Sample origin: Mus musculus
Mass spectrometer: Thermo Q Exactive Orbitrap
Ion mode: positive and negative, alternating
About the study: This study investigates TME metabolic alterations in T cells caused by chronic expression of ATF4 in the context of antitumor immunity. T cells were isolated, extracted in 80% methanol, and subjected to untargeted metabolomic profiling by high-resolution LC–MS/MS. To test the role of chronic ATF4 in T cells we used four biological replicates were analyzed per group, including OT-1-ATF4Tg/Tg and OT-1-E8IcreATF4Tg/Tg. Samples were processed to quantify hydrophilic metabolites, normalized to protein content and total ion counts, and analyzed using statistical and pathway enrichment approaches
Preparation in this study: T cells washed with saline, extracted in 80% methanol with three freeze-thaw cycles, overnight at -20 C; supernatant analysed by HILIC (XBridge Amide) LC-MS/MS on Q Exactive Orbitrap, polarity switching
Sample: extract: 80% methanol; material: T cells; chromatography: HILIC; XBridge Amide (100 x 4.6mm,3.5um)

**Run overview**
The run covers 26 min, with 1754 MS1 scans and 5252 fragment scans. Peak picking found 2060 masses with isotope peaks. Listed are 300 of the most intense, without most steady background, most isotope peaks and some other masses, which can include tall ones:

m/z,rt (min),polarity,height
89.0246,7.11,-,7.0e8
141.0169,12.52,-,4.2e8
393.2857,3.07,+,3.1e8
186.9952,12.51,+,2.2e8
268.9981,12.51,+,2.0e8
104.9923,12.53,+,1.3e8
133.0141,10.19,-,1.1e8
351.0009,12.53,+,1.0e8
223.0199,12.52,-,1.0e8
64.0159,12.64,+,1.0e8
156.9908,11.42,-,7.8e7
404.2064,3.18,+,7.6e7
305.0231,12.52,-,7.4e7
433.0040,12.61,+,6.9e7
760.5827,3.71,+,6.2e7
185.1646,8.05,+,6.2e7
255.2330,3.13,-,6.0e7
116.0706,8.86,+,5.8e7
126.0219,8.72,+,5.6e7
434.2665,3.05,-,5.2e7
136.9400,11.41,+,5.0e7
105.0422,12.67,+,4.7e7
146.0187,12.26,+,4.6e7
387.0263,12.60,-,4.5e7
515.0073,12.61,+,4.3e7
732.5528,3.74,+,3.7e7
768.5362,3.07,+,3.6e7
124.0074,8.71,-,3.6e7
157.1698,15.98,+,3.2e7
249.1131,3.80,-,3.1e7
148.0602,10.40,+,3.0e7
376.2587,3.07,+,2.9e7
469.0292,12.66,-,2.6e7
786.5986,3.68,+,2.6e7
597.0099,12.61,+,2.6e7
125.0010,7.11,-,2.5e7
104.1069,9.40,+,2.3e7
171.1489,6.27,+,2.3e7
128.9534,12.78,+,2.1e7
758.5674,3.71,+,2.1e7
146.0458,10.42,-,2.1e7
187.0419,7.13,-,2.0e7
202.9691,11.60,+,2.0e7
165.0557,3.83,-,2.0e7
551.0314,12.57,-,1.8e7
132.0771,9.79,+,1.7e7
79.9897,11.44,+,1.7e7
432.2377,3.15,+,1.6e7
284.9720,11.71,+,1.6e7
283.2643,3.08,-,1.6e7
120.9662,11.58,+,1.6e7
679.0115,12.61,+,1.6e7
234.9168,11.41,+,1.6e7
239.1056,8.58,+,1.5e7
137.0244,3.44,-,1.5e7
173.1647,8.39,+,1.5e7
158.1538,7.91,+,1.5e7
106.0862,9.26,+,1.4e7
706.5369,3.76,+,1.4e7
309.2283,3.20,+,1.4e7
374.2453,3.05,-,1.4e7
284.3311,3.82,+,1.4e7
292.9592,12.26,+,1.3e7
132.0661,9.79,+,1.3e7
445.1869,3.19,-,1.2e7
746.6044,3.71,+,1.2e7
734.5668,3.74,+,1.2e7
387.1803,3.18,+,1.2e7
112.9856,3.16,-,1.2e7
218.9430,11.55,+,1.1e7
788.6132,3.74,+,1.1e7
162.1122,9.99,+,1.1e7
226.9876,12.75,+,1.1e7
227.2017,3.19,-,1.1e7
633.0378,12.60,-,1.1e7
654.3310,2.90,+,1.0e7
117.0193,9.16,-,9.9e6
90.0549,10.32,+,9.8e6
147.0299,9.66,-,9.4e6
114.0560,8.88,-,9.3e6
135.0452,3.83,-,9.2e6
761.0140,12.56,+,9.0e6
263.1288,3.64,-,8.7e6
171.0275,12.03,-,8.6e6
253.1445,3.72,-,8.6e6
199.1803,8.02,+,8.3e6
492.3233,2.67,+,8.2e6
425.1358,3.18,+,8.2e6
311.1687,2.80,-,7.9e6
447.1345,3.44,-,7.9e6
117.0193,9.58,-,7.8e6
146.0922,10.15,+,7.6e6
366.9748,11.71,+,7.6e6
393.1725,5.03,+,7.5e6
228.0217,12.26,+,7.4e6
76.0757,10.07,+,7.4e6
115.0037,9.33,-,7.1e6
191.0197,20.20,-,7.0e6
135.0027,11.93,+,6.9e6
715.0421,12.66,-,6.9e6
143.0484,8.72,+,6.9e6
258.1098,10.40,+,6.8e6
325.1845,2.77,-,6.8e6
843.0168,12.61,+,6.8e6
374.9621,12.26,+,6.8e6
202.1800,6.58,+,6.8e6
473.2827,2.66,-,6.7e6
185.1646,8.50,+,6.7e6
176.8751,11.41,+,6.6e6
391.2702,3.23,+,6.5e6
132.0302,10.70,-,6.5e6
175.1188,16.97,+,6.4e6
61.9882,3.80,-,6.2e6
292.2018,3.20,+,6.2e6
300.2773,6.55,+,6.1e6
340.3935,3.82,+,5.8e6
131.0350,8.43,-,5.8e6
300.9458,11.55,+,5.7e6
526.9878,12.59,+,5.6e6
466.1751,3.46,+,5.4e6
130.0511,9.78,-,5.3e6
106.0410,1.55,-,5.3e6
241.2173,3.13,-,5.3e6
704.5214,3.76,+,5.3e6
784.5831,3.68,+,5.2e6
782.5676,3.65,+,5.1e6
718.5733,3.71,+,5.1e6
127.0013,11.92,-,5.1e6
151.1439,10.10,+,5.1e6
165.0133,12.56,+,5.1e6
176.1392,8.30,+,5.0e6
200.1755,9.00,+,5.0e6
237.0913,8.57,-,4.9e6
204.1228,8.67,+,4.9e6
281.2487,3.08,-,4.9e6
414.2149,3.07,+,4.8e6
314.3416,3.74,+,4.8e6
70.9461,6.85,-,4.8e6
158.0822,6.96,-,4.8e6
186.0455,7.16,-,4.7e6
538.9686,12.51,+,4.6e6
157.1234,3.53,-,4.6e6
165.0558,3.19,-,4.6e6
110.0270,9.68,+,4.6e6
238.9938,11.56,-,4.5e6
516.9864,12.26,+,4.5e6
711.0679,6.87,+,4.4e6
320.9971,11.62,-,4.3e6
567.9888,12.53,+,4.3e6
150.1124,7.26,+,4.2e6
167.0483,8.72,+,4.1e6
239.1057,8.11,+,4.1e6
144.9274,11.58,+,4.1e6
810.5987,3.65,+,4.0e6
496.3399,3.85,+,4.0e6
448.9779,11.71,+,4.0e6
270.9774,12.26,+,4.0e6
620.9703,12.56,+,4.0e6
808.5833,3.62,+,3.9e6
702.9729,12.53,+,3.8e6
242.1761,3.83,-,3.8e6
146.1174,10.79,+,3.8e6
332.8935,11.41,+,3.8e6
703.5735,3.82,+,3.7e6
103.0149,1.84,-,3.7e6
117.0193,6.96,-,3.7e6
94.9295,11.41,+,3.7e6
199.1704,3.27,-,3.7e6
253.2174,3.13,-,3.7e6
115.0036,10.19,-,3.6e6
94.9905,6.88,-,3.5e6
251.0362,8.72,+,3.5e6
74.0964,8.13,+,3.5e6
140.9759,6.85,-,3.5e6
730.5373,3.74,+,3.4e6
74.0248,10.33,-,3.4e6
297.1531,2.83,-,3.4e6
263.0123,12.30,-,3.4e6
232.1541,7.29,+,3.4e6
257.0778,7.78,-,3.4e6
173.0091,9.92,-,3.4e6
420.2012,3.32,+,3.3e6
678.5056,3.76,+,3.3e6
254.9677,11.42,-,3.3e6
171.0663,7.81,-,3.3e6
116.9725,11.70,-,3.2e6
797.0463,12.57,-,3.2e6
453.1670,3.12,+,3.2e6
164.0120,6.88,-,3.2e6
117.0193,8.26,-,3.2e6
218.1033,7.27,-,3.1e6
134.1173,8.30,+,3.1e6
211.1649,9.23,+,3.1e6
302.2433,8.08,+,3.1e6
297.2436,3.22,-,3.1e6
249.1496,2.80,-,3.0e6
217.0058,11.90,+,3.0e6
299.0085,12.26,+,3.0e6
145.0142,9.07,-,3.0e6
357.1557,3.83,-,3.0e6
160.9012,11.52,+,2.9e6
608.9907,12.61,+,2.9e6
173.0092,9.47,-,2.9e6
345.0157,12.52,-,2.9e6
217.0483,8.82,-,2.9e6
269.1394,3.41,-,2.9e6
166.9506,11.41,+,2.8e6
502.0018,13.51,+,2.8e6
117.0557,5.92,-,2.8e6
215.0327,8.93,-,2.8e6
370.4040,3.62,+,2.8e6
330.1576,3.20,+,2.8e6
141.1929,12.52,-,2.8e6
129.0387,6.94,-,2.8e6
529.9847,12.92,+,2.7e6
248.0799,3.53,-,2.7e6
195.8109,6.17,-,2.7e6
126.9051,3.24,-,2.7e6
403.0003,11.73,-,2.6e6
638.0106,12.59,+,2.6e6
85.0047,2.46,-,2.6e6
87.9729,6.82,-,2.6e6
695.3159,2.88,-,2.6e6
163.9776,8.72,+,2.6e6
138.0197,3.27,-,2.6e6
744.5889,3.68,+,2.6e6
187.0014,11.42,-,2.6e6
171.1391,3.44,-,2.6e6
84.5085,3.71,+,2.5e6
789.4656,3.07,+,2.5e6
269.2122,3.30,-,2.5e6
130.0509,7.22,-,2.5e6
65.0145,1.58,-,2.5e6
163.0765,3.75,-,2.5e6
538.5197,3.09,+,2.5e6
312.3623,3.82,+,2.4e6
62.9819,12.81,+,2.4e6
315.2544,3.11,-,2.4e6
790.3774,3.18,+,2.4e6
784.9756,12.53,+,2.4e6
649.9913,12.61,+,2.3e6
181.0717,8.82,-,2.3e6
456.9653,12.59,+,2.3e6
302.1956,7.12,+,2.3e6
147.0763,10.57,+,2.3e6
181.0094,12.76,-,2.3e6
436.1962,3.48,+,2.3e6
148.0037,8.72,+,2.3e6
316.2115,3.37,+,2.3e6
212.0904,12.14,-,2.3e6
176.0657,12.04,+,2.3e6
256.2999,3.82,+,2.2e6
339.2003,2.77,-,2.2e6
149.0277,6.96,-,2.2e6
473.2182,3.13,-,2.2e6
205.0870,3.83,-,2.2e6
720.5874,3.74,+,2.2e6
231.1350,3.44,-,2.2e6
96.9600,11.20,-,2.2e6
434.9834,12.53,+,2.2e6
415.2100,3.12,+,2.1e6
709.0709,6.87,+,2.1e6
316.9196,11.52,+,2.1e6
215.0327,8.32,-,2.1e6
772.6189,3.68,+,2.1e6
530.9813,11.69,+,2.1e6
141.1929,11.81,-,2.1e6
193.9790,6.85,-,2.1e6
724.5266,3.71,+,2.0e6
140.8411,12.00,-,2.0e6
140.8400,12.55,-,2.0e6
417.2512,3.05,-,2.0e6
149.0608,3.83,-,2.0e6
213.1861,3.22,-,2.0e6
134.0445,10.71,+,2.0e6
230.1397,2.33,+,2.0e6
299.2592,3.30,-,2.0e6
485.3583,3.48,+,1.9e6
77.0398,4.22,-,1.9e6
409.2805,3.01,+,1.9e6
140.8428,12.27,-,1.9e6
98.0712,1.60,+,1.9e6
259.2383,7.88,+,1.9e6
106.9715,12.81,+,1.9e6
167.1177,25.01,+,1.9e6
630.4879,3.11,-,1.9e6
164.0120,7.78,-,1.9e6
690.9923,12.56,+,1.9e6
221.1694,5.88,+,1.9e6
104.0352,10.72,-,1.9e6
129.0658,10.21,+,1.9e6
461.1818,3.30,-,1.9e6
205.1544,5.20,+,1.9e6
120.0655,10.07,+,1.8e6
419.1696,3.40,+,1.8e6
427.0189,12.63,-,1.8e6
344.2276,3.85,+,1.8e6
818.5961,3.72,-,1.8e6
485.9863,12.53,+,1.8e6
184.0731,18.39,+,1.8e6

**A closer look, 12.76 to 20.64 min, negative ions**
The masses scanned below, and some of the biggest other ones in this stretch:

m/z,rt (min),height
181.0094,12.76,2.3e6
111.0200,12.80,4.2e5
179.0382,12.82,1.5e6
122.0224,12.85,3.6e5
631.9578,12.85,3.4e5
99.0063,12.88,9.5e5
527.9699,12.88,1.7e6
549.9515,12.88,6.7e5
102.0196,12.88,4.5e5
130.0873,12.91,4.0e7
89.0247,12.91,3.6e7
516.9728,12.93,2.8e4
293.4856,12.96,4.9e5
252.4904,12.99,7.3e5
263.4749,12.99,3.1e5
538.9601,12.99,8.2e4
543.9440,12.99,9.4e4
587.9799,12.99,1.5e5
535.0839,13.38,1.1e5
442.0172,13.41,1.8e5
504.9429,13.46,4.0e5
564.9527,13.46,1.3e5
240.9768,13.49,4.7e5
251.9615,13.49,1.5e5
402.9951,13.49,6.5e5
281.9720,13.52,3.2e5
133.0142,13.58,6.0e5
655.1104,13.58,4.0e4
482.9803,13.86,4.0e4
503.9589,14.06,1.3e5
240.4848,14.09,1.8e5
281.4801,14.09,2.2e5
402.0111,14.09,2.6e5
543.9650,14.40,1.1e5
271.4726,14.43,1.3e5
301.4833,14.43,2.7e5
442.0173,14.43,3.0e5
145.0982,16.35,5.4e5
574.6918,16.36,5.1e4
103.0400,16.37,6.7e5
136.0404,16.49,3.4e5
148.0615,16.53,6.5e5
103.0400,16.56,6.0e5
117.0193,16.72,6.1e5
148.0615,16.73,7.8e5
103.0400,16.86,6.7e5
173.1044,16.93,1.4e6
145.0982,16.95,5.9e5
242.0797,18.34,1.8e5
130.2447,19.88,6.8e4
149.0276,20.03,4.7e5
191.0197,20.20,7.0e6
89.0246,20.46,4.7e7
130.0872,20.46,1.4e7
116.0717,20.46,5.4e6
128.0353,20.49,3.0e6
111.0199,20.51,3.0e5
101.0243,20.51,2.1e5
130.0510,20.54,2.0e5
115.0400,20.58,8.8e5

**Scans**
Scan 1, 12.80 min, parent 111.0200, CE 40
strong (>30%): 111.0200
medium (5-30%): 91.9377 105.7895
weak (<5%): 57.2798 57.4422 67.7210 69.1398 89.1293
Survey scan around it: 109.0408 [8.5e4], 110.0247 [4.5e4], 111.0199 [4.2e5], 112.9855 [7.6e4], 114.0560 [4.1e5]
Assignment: Composition C4H3N2O2-; not identified further. A better scan would help confirm this.

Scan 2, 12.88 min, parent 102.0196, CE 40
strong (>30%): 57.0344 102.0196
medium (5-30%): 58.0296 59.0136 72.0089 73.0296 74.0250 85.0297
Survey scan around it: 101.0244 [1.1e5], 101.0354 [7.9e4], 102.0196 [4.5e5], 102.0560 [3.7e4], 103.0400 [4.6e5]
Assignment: Composition C3H4NO3-; not identified further. Estimated probability 1.00. Class: Carboxylic acids and derivatives.
Peak assignments:
102.0196: C3H4NO3- (precursor)
74.0250: C2H4NO2- (CO lost)
72.0089: C2H2NO2- (CH2O lost)
59.0136: C2H3O2- (HNCO lost)
58.0296: C2H4NO- (CO2 lost)

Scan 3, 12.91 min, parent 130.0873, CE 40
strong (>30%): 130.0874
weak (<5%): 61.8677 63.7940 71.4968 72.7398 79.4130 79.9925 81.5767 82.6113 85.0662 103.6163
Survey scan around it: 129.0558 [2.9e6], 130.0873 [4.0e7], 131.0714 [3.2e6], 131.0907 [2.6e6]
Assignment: Composition C6H12NO2-; not identified further. A better scan would help confirm this.

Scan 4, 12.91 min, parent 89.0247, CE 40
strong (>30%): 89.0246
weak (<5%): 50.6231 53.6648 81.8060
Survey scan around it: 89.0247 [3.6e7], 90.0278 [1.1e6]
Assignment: Composition C3H5O3-; not identified further. Possibly formed in the source.

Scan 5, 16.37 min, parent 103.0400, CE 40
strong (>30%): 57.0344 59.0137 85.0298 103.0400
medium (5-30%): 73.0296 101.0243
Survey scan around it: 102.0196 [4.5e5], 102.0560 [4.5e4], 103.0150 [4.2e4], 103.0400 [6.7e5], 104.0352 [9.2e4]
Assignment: Composition C4H7O3-; not identified further. Estimated probability 1.00.
Peak assignments:
103.0400: C4H7O3- (precursor)
85.0298: C4H5O2- (H2O lost)
73.0296: C3H5O2- (CH2O lost)
59.0137: C2H3O2- (C2H4O lost)
57.0344: C3H5O- (CH2O2 lost)

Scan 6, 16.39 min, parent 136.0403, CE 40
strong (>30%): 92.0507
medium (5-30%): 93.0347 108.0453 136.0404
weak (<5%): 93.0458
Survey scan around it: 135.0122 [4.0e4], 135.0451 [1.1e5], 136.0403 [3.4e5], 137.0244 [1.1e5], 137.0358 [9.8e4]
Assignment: Likely formula C7H7NO2 ([M-H]-, ion C7H6NO2-). Estimated probability 0.98.
Structure candidates for C7H7NO2 [M-H]-, most likely first:
2-Aminobenzoic acid, Nc1ccccc1C(=O)O: 0.05
N-hydroxy-N-phenylformamide, O=CN(O)c1ccccc1: 0.03
4-aminobenzoic acid, Nc1ccc(C(=O)O)cc1: 0.03
none of these: 0.89
Peak assignments:
136.0404: C7H6NO2- (precursor)
108.0453: C6H6NO- (CO lost)
93.0347: C6H5O- (HNCO lost)
92.0507: C6H6N- (CO2 lost)

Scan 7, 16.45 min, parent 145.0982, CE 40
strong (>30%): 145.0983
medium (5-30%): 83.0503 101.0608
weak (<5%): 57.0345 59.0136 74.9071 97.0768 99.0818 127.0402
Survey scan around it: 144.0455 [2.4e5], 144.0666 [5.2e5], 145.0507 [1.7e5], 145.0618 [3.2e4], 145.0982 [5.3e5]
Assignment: Composition C6H13N2O2-; not identified further. Estimated probability 1.00.
Peak assignments:
145.0983: C6H13N2O2- (precursor)
101.0608: C5H9O2- (CH4N2 lost)
97.0768: C5H9N2- (CH4O2 lost)
83.0503: C5H7O- (CH6N2O lost)
59.0136: C2H3O2- (C4H10N2 lost)
57.0345: C3H5O- (C3H8N2O lost)

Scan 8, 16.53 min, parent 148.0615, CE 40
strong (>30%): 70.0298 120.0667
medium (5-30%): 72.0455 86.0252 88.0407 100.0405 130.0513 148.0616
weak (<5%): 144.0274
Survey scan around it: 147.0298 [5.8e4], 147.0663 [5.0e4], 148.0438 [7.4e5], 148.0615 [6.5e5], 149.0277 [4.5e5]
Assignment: Composition C5H10NO4-; not identified further. Estimated probability 1.00.
Peak assignments:
148.0616: C5H10NO4- (precursor)
130.0513: C5H8NO3- (H2O lost)
120.0667: C4H10NO3- (CO lost)
100.0405: C4H6NO2- (CH4O2 lost)
88.0407: C3H6NO2- (C2H4O2 lost)
86.0252: C3H4NO2- (C2H6O2 lost)
72.0455: C3H6NO- (C2H4O3 lost)
70.0298: C3H4NO- (C2H6O3 lost)

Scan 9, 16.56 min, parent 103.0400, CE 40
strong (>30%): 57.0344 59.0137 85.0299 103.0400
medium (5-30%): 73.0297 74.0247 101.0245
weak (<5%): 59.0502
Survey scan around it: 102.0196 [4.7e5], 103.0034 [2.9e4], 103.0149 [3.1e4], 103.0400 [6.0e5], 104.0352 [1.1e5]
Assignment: Composition C4H7O3-; not identified further. Estimated probability 1.00.
Peak assignments:
103.0400: C4H7O3- (precursor)
85.0299: C4H5O2- (H2O lost)
73.0297: C3H5O2- (CH2O lost)
59.0502: C3H7O- (CO2 lost)
59.0137: C2H3O2- (C2H4O lost)
57.0344: C3H5O- (CH2O2 lost)

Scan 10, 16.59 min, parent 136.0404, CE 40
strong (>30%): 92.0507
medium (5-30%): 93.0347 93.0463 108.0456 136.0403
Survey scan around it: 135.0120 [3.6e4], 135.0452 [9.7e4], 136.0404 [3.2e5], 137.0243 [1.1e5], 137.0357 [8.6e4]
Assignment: Likely formula C7H7NO2 ([M-H]-, ion C7H6NO2-). Estimated probability 0.97.
Structure candidates for C7H7NO2 [M-H]-, most likely first:
2-Aminobenzoic acid, Nc1ccccc1C(=O)O: 0.05
N-hydroxy-N-phenylformamide, O=CN(O)c1ccccc1: 0.03
4-aminobenzoic acid, Nc1ccc(C(=O)O)cc1: 0.03
none of these: 0.89
Peak assignments:
136.0403: C7H6NO2- (precursor)
108.0456: C6H6NO- (CO lost)
93.0347: C6H5O- (HNCO lost)
92.0507: C6H6N- (CO2 lost)

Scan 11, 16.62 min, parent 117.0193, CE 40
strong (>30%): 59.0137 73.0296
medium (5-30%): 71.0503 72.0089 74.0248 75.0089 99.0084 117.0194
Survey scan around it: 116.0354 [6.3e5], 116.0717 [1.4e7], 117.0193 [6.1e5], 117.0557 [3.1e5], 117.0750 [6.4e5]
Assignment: Composition C4H5O4-; not identified further. Estimated probability 1.00.
Peak assignments:
117.0194: C4H5O4- (precursor)
99.0084: C4H3O3- (H2O lost)
75.0089: C2H3O3- (C2H2O lost)
73.0296: C3H5O2- (CO2 lost)
59.0137: C2H3O2- (C2H2O2 lost)

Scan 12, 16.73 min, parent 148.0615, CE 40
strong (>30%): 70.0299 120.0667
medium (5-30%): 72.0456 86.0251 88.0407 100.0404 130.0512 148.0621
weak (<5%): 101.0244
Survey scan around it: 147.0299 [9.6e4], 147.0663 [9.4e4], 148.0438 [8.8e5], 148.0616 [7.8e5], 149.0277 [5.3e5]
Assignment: Composition C5H10NO4-; not identified further. Estimated probability 1.00.
Peak assignments:
148.0621: C5H10NO4- (precursor)
130.0512: C5H8NO3- (H2O lost)
120.0667: C4H10NO3- (CO lost)
101.0244: C4H5O3- (CH5NO lost)
100.0404: C4H6NO2- (CH4O2 lost)
88.0407: C3H6NO2- (C2H4O2 lost)
86.0251: C3H4NO2- (C2H6O2 lost)
72.0456: C3H6NO- (C2H4O3 lost)
70.0299: C3H4NO- (C2H6O3 lost)

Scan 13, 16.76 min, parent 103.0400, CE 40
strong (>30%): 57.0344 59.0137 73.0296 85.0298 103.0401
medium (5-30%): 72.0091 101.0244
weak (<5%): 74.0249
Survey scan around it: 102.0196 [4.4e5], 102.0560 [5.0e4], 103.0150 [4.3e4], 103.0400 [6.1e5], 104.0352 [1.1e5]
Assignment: Composition C4H7O3-; not identified further. Estimated probability 1.00.
Peak assignments:
103.0401: C4H7O3- (precursor)
85.0298: C4H5O2- (H2O lost)
73.0296: C3H5O2- (CH2O lost)
59.0137: C2H3O2- (C2H4O lost)
57.0344: C3H5O- (CH2O2 lost)

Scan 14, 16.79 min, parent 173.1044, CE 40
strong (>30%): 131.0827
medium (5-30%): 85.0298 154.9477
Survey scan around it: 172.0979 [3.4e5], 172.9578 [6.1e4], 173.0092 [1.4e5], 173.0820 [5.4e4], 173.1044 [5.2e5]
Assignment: Likely formula C6H14N4O2 ([M-H]-, ion C6H13N4O2-). Estimated probability 0.99. Class: Carboxylic acids and derivatives.
Structure candidates for C6H14N4O2 [M-H]-, most likely first:
Arginine, NC(N)=NCCCC(N)C(=O)O: 0.10
2-amino-4-[carbamimidoyl(methyl)amino]butanoic acid, CN(CCC(N)C(=O)O)C(=N)N: 0.03
none of these: 0.87
Peak assignments:
131.0827: C5H11N2O2- (CH2N2 lost)
85.0298: C4H5O2- (C2H8N4 lost)

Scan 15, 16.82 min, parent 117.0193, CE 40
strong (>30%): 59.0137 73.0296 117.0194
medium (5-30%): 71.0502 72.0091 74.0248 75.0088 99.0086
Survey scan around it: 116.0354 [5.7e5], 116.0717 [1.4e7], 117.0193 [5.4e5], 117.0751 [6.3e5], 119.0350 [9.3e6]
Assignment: Composition C4H5O4-; not identified further. Estimated probability 1.00.
Peak assignments:
117.0194: C4H5O4- (precursor)
99.0086: C4H3O3- (H2O lost)
75.0088: C2H3O3- (C2H2O lost)
73.0296: C3H5O2- (CO2 lost)
59.0137: C2H3O2- (C2H2O2 lost)

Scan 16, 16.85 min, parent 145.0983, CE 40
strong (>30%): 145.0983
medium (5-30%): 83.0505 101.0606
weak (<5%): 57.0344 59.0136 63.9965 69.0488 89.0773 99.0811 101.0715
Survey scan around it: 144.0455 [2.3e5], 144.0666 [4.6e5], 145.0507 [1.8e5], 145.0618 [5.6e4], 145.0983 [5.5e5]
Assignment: Composition C6H13N2O2-; not identified further. Estimated probability 1.00.
Peak assignments:
145.0983: C6H13N2O2- (precursor)
101.0715: C4H9N2O- (C2H4O lost)
101.0606: C5H9O2- (CH4N2 lost)
83.0505: C5H7O- (CH6N2O lost)
59.0136: C2H3O2- (C4H10N2 lost)
57.0344: C3H5O- (C3H8N2O lost)

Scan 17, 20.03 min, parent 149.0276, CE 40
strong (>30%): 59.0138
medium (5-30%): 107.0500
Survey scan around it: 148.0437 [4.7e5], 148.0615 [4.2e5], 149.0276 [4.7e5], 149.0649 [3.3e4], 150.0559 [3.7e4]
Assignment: Composition C5H9O3S-; not identified further. Estimated probability 0.99.
Peak assignments:
59.0138: C2H3O2- (C3H6OS lost)

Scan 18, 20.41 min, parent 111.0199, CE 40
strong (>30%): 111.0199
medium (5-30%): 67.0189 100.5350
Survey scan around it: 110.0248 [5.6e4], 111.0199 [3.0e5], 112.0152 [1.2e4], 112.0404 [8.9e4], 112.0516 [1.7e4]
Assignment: Composition C4H3N2O2-; not identified further. A better scan would help confirm this.

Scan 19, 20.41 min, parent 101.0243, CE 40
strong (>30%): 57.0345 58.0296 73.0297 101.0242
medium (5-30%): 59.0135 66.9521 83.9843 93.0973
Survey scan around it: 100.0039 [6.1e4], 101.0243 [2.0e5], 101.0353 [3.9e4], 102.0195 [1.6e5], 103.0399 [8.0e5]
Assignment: Likely formula C4H6O3 ([M-H]-, ion C4H5O3-). Estimated probability 0.96.
Structure candidates for C4H6O3 [M-H]-, most likely first:
2-Oxobutyric acid, CCC(=O)C(=O)O: 0.35
Methylmalonic acid semialdehyde, CC(C=O)C(=O)O: 0.06
Methyl pyruvate, COC(=O)C(C)=O: 0.05
3-hydroxybut-2-enoic acid, CC(O)=CC(=O)O: 0.04
1-hydroxybutane-2,3-dione, CC(=O)C(=O)CO (in silico): 0.03
none of these: 0.47
Peak assignments:
101.0242: C4H5O3- (precursor)
73.0297: C3H5O2- (CO lost)
59.0135: C2H3O2- (C2H2O lost)
57.0345: C3H5O- (CO2 lost)

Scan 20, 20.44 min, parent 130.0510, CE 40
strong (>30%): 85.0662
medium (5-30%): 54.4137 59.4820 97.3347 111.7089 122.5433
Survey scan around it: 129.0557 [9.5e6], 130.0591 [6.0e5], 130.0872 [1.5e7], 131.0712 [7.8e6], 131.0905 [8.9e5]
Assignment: Best ion formula, uncertain: C5H8NO3-. A better scan would help confirm this. The spectrum may be mixed.

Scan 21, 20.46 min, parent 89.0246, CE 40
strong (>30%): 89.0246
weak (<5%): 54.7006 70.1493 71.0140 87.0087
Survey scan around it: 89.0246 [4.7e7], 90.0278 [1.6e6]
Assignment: Composition C3H5O3-; not identified further. Possibly formed in the source.

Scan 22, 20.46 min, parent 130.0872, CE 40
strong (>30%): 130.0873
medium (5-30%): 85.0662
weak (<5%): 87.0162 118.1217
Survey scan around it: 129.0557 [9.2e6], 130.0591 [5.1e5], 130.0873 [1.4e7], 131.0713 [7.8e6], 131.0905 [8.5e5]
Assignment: Likely formula C6H13NO2 ([M-H]-, ion C6H12NO2-). Estimated probability 0.85.
Peak assignments:
130.0873: C6H12NO2- (precursor)
85.0662: C5H9O- (CH3NO lost)

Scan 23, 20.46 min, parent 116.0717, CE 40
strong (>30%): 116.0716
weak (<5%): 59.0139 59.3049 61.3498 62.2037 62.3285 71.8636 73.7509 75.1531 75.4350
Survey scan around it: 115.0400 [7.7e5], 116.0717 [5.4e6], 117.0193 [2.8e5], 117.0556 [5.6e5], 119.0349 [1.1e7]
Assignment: Composition C5H10NO2-; not identified further. A better scan would help confirm this.

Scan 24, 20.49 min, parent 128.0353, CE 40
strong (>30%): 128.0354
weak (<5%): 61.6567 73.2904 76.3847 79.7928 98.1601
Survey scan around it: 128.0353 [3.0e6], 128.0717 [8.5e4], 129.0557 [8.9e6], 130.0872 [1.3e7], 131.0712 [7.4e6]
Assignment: Composition C5H6NO3-; not identified further. A better scan would help confirm this.

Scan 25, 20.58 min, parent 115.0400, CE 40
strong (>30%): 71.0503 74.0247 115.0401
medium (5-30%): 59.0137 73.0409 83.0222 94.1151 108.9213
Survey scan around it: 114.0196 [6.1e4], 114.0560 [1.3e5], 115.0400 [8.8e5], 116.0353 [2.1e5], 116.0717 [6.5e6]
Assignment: Composition C5H7O3-; not identified further. A better scan would help confirm this. Estimated probability 0.97.
Peak assignments:
115.0401: C5H7O3- (precursor)
71.0503: C4H7O- (CO2 lost)
59.0137: C2H3O2- (C3H4O lost)

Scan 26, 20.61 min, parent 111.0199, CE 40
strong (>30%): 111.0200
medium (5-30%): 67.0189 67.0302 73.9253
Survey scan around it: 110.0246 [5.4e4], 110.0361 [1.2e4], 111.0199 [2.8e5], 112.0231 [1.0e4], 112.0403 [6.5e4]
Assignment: Composition C4H3N2O2-; not identified further.

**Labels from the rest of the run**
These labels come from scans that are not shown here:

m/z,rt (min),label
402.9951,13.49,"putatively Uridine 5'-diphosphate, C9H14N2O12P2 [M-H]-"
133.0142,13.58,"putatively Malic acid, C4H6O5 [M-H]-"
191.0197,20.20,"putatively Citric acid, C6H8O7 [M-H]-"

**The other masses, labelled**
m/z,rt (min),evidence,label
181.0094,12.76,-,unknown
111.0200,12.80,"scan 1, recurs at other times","probably C4H3N2O2- (perhaps background, or a peak's tail)"
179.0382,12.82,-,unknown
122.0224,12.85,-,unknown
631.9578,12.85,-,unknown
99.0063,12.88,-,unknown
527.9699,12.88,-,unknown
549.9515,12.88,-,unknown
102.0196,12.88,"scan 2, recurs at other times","C3H4NO3- (perhaps background, or a peak's tail)"
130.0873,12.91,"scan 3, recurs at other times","probably C6H12NO2- (perhaps background, or a peak's tail)"
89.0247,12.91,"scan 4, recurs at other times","probably C3H5O3- (perhaps background, or a peak's tail)"
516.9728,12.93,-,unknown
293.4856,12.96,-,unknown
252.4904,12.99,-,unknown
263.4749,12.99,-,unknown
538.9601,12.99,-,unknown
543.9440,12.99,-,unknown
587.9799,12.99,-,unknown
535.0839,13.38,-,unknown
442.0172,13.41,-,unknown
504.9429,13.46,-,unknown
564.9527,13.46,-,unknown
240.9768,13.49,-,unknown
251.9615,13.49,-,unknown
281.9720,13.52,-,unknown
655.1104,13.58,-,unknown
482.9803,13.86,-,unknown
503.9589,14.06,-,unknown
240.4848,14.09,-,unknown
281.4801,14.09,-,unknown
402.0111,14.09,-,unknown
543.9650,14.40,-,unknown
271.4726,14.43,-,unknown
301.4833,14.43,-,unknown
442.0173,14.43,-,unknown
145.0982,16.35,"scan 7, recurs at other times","C6H13N2O2- (perhaps background, or a peak's tail)"
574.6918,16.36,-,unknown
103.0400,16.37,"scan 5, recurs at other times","C4H7O3- (perhaps background, or a peak's tail)"
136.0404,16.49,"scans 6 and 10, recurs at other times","probably C7H7NO2 [M-H]- (perhaps background, or a peak's tail)"
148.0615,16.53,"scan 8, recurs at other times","C5H10NO4- (perhaps background, or a peak's tail)"
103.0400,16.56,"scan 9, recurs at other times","C4H7O3- (perhaps background, or a peak's tail)"
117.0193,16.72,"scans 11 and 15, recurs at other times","C4H5O4- (perhaps background, or a peak's tail)"
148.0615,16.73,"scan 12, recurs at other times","C5H10NO4- (perhaps background, or a peak's tail)"
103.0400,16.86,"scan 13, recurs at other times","C4H7O3- (perhaps background, or a peak's tail)"
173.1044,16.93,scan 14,probably C6H14N4O2 [M-H]-
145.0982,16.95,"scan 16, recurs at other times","C6H13N2O2- (perhaps background, or a peak's tail)"
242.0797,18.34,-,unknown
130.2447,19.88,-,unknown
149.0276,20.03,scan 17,C5H9O3S-
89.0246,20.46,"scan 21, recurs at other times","probably C3H5O3- (perhaps background, or a peak's tail)"
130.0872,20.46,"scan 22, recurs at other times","probably C6H13NO2 [M-H]- (perhaps background, or a peak's tail)"
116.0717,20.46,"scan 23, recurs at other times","probably C5H10NO2- (perhaps background, or a peak's tail)"
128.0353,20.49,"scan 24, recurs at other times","probably C5H6NO3- (perhaps background, or a peak's tail)"
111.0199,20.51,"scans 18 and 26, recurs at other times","probably C4H3N2O2- (perhaps background, or a peak's tail)"
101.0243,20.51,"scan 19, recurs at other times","probably C4H6O3 [M-H]- (perhaps background, or a peak's tail)"
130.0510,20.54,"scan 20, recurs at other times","tentatively C5H8NO3- (the spectrum may be mixed) (perhaps background, or a peak's tail)"
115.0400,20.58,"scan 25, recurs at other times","probably C5H7O3- (perhaps background, or a peak's tail)"